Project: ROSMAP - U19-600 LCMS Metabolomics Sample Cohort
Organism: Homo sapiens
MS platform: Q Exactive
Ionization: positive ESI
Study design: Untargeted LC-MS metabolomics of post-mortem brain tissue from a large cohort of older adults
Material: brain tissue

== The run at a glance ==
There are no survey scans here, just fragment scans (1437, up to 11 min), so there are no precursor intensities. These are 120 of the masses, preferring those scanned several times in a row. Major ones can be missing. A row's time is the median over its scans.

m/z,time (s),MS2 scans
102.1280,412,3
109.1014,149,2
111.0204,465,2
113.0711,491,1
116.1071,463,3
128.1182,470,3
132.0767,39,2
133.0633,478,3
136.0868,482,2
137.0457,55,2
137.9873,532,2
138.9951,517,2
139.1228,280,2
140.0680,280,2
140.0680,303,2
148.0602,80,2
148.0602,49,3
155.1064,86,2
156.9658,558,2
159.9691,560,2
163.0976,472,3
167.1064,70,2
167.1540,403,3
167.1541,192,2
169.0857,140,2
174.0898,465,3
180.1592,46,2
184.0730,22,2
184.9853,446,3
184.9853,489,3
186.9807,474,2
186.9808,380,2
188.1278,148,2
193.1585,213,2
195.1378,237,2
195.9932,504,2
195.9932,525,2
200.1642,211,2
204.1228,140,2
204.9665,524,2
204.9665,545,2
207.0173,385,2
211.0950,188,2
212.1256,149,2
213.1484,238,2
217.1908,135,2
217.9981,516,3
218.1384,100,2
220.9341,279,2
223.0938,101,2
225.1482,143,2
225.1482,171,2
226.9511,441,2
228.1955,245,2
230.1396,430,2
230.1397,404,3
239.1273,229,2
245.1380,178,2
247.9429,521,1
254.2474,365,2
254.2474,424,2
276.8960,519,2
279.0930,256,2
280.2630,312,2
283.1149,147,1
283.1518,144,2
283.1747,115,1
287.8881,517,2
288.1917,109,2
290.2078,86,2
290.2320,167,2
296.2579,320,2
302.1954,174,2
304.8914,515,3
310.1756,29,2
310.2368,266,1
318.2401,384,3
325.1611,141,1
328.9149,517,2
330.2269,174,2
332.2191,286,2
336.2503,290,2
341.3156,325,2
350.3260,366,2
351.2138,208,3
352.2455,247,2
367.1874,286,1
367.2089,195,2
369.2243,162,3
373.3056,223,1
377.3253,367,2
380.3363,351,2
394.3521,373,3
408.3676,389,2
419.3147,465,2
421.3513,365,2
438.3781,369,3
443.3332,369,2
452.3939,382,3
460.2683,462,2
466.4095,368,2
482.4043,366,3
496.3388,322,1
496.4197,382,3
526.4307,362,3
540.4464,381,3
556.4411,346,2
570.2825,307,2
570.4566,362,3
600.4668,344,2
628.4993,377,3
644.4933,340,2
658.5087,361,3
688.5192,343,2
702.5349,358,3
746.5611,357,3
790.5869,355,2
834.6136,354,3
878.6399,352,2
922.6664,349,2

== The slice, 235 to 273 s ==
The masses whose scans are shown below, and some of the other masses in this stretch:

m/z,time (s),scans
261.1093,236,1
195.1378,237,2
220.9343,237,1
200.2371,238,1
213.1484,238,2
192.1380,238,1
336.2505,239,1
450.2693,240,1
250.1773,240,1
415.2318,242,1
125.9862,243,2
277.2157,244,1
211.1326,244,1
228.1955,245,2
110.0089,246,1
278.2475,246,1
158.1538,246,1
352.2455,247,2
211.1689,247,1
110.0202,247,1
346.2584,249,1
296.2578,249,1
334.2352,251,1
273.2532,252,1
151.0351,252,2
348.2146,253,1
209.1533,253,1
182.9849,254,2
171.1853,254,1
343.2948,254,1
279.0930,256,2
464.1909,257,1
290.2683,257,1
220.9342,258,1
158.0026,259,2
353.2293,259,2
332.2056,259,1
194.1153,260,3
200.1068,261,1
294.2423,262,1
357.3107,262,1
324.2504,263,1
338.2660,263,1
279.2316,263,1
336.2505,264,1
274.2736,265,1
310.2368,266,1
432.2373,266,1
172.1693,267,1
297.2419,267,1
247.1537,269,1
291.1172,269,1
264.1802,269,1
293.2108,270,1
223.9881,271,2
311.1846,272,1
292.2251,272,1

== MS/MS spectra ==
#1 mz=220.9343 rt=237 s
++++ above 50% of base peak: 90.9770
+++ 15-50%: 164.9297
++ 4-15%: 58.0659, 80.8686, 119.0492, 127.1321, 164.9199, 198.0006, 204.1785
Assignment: Likely inorganic or metal-containing ion. A better scan would help confirm this. Estimated probability 0.78.

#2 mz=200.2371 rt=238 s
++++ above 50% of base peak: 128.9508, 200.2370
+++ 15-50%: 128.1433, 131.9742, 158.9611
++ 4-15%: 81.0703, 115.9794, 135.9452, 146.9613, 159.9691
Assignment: Tentative composition C13H30N+.

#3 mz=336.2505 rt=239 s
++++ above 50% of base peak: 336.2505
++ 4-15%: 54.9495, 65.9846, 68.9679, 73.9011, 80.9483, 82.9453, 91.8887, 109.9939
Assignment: Ion formula C18H35NNaO3+; adduct and structure open. Another ion of the same compound would help confirm this.

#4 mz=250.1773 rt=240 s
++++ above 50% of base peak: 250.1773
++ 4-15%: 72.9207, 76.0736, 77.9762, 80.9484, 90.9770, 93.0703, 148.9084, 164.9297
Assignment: Ion formula C13H25NNaO2+; adduct and structure open. Another ion of the same compound would help confirm this.

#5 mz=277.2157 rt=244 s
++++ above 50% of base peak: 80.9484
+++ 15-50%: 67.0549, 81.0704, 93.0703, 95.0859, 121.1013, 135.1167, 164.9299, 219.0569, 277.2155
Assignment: Ion formula C18H29O2+; adduct and structure open. Estimated probability 1.00.
Assigned peaks: 67.0549 = C5H7+; 81.0704 = C6H9+; 93.0703 = C7H9+; 95.0859 = C7H11+; 121.1013 = C9H13+; 135.1167 = C10H15+; 277.2155 = precursor

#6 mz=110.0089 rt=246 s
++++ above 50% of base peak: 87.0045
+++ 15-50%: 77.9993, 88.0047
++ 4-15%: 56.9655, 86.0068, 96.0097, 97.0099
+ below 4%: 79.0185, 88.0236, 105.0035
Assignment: Likely magnesium adduct ion: MgC3H4NO2+. Estimated probability 0.94.

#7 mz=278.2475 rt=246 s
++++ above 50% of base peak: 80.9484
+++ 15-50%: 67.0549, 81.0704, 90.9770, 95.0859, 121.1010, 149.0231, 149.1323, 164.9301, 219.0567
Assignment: Tentative composition C18H32NO+. Much of the strong signal is not assigned to this ion.

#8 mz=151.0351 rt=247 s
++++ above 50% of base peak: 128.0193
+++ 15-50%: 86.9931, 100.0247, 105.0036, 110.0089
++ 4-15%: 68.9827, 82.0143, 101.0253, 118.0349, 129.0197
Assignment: Likely magnesium adduct ion: MgC5H7N2O2+. Estimated probability 0.79.

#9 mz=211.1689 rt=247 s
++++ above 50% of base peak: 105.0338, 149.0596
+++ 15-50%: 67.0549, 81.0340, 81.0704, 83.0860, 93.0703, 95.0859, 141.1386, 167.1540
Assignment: Likely formula C13H22O2 ([M+H]+, ion C13H23O2+). Estimated probability 0.75.
Assigned peaks: 67.0549 = C5H7+; 81.0340 = C5H5O+; 81.0704 = C6H9+; 83.0860 = C6H11+; 93.0703 = C7H9+; 95.0859 = C7H11+

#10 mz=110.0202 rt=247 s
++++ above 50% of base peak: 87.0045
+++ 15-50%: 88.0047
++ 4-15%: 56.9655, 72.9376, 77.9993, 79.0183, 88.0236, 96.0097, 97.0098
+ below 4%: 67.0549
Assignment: Likely inorganic or metal-containing ion. A better scan would help confirm this. Estimated probability 0.89.

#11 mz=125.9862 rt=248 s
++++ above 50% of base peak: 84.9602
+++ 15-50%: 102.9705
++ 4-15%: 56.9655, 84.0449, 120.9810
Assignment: Likely calcium adduct ion: CaC3H4NO2+. Estimated probability 0.65.

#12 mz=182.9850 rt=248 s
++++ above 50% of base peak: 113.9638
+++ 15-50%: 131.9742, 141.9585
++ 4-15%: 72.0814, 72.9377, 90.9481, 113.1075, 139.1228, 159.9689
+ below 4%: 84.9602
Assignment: Likely inorganic or metal-containing ion. Estimated probability 0.80.

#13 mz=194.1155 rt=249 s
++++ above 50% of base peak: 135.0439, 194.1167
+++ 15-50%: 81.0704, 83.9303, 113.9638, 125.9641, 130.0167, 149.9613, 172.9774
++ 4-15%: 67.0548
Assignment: Likely inorganic or metal-containing ion. A better scan would help confirm this. Estimated probability 0.78.

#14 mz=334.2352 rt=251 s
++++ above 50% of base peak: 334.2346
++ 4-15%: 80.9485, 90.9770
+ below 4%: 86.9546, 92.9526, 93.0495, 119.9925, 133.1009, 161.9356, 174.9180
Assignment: Tentative composition C18H33NNaO3+. A better scan would help confirm this.

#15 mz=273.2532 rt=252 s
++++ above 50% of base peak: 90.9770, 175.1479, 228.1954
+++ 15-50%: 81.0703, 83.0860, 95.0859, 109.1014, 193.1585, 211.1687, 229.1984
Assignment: Losses from the precursor: C2H7N to 228.1954. Low-mass fragments fit 83.0860 C6H11+.

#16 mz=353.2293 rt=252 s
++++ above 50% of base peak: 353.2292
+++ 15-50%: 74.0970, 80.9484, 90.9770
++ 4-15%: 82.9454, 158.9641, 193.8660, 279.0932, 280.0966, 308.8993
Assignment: Ion formula C18H34NaO5+; adduct and structure open. Another ion of the same compound would help confirm this.

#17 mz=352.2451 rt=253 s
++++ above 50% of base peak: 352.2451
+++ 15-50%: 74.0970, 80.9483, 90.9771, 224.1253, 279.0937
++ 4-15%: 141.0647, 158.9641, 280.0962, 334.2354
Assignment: Losses from the precursor: H2O to 334.2354.

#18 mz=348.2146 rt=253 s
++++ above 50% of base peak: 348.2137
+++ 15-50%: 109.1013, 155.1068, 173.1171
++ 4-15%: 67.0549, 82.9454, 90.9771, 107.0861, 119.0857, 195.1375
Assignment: Tentative composition C18H31NNaO4+. A better scan would help confirm this. Estimated probability 0.73.
Possible structures for C18H31NO4 [M+Na]+ (probability): 0.13 Bisoprolol, CC(C)NCC(O)COc1ccc(COCCOC(C)C)cc1; 0.87 not listed
Assigned peaks: 67.0549 = C5H7+; 107.0861 = C8H11+; 109.1013 = C8H13+; 119.0857 = C9H11+; 155.1068 = C9H15O2+; 173.1171 = C9H17O3+; 195.1375 = C12H19O2+; 348.2137 = precursor

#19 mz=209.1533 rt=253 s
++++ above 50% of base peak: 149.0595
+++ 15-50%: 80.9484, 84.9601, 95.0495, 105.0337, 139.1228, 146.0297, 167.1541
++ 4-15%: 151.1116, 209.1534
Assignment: Tentative composition C13H21O2+. A better scan would help confirm this. Much of the strong signal is not assigned to this ion.

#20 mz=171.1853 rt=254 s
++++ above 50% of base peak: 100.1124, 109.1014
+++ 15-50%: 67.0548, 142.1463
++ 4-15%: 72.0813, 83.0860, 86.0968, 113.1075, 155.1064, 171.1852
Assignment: Tentative composition C10H23N2+. Estimated probability 0.58.
Assigned peaks: 67.0548 = C5H7+; 72.0813 = C4H10N+ loss of C6H13N; 83.0860 = C6H11+ loss of C4H12N2; 86.0968 = C5H12N+ loss of C5H11N; 100.1124 = C6H14N+ loss of C4H9N; 113.1075 = C6H13N2+ loss of C4H10; 171.1852 = precursor

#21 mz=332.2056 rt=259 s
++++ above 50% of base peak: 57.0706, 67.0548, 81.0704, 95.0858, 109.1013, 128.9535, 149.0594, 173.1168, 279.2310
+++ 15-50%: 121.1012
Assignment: Tentative composition C16H30NO6+. This spectrum alone may not be enough to confirm it. Estimated probability 0.67.
Assigned peaks: 57.0706 = C4H9+; 67.0548 = C5H7+; 81.0704 = C6H9+; 95.0858 = C7H11+; 109.1013 = C8H13+; 121.1012 = C9H13+; 149.0594 = C9H9O2+; 173.1168 = C9H17O3+

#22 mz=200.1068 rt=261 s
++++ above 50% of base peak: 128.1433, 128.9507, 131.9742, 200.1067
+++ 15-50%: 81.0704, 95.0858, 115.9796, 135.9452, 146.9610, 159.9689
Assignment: Tentative composition C13H14NO+. This spectrum alone may not be enough to confirm it. Much of the strong signal is not assigned to this ion.

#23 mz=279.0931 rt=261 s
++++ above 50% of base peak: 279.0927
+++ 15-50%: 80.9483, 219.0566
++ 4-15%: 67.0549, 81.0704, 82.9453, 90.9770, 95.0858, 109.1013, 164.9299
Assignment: Tentative composition C18H16OP+.

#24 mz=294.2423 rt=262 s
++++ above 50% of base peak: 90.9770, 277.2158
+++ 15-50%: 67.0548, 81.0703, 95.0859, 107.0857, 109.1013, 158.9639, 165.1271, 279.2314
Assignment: Tentative composition C18H32NO2+. Estimated probability 0.59.
Assigned peaks: 67.0548 = C5H7+; 81.0703 = C6H9+; 95.0859 = C7H11+; 107.0857 = C8H11+; 109.1013 = C8H13+; 165.1271 = C11H17O+; 277.2158 = C18H29O2+ loss of NH3

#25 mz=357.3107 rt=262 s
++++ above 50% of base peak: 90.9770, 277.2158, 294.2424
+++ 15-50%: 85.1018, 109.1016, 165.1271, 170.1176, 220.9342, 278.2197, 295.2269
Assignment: Tentative composition C20H41N2O3+. This spectrum alone may not be enough to confirm it. Much of the strong signal is not assigned to this ion.

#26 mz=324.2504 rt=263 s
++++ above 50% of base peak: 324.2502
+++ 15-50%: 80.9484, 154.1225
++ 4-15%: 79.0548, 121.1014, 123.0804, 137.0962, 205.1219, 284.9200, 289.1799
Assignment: Ion formula C17H35NNaO3+; adduct and structure open. Another ion of the same compound would help confirm this.

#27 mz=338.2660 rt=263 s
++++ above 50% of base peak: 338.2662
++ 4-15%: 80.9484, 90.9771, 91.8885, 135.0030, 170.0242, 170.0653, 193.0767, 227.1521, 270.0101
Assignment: Ion formula C18H37NNaO3+; adduct and structure open. Another ion of the same compound would help confirm this.

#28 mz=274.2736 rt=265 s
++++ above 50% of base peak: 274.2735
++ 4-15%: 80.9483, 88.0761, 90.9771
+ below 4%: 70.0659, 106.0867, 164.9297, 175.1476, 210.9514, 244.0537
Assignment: Tentative composition C16H36NO2+.

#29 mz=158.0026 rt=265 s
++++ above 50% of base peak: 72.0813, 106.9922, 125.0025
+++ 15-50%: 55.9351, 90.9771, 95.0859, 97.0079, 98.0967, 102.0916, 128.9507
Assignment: Unassigned.

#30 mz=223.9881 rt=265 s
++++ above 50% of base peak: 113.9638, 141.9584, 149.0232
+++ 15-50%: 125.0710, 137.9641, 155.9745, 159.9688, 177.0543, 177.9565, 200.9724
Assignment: Likely inorganic or metal-containing ion. Estimated probability 0.80.

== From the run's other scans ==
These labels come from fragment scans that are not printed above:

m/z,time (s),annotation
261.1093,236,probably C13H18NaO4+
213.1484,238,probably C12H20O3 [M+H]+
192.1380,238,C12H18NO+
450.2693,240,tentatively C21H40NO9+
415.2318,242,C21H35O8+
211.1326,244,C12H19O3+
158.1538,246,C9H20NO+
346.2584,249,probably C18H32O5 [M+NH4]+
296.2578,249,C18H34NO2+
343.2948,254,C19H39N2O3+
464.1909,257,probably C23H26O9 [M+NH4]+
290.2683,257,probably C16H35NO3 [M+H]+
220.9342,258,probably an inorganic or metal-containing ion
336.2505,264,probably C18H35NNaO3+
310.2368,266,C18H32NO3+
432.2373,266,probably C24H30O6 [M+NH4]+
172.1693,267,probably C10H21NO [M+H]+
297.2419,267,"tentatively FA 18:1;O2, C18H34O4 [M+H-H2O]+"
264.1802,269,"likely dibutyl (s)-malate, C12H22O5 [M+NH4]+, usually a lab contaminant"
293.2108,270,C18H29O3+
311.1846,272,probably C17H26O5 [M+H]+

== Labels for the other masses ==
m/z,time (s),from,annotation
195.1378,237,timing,probably [M+H-H2O]+ of the molecule that gives 213.1484 (C12H20O3)
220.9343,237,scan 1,probably an inorganic or metal-containing ion
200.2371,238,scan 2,tentatively C13H30N+
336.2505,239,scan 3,probably C18H35NNaO3+
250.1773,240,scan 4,probably C13H25NNaO2+
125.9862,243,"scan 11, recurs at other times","probably a calcium adduct ion (perhaps background, or a peak's tail)"
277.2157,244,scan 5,C18H29O2+
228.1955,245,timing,probably [M+NH4]+ of the molecule that gives 211.1689 (C13H22O2)
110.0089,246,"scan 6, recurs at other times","probably a magnesium adduct ion (perhaps background, or a peak's tail)"
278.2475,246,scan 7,tentatively C18H32NO+ (the spectrum may be mixed)
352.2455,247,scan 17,not assigned
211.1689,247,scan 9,probably C13H22O2 [M+H]+
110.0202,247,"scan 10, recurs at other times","probably an inorganic or metal-containing ion (perhaps background, or a peak's tail)"
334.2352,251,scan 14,tentatively C18H33NNaO3+
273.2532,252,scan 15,not assigned
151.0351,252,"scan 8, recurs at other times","probably a magnesium adduct ion (perhaps background, or a peak's tail)"
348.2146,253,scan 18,tentatively C18H31NNaO4+
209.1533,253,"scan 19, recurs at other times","tentatively C13H21O2+ (the spectrum may be mixed) (perhaps background, or a peak's tail)"
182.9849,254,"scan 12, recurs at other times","probably an inorganic or metal-containing ion (perhaps background, or a peak's tail)"
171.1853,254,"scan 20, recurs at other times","tentatively C10H23N2+ (perhaps background, or a peak's tail)"
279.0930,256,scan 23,tentatively C18H16OP+
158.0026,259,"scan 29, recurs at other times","not assigned (perhaps background, or a peak's tail)"
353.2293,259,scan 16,probably C18H34NaO5+
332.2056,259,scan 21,tentatively C16H30NO6+
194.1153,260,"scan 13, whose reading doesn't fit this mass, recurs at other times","not assigned (perhaps background, or a peak's tail)"
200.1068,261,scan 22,tentatively C13H14NO+ (the spectrum may be mixed)
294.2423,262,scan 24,tentatively C18H32NO2+
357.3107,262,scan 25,tentatively C20H41N2O3+ (the spectrum may be mixed)
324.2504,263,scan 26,probably C17H35NNaO3+
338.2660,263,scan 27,probably C18H37NNaO3+
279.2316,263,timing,probably [M+H-2H2O]+ of the molecule that gives 297.2419 (tentatively FA 18:1;O2)
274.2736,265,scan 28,tentatively C16H36NO2+
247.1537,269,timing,"probably [M+H]+ of the molecule that gives 264.1802 (likely dibutyl (s)-malate), usually a lab contaminant"
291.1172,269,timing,"probably [M+2Na-H]+ of the molecule that gives 264.1802 (likely dibutyl (s)-malate), usually a lab contaminant"
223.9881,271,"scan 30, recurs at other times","probably an inorganic or metal-containing ion (perhaps background, or a peak's tail)"
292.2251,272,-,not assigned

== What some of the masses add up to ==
- At 238 s, 2 masses probably come from one molecule, C12H20O3: 213.1484 [M+H]+ and 195.1378 [M+H-H2O]+.
- At 247 s, 2 masses probably come from one molecule, C13H22O2: 211.1689 [M+H]+ and 228.1955 [M+NH4]+.
- At 267 s, 2 masses probably come from one molecule, tentatively FA 18:1;O2 (C18H34O4): 297.2419 [M+H-H2O]+ and 279.2316 [M+H-2H2O]+.
- At 269 s, 3 masses probably come from one molecule, likely dibutyl (s)-malate (C12H22O5), usually a lab contaminant: 264.1802 [M+NH4]+, 247.1537 [M+H]+ and 291.1172 [M+2Na-H]+.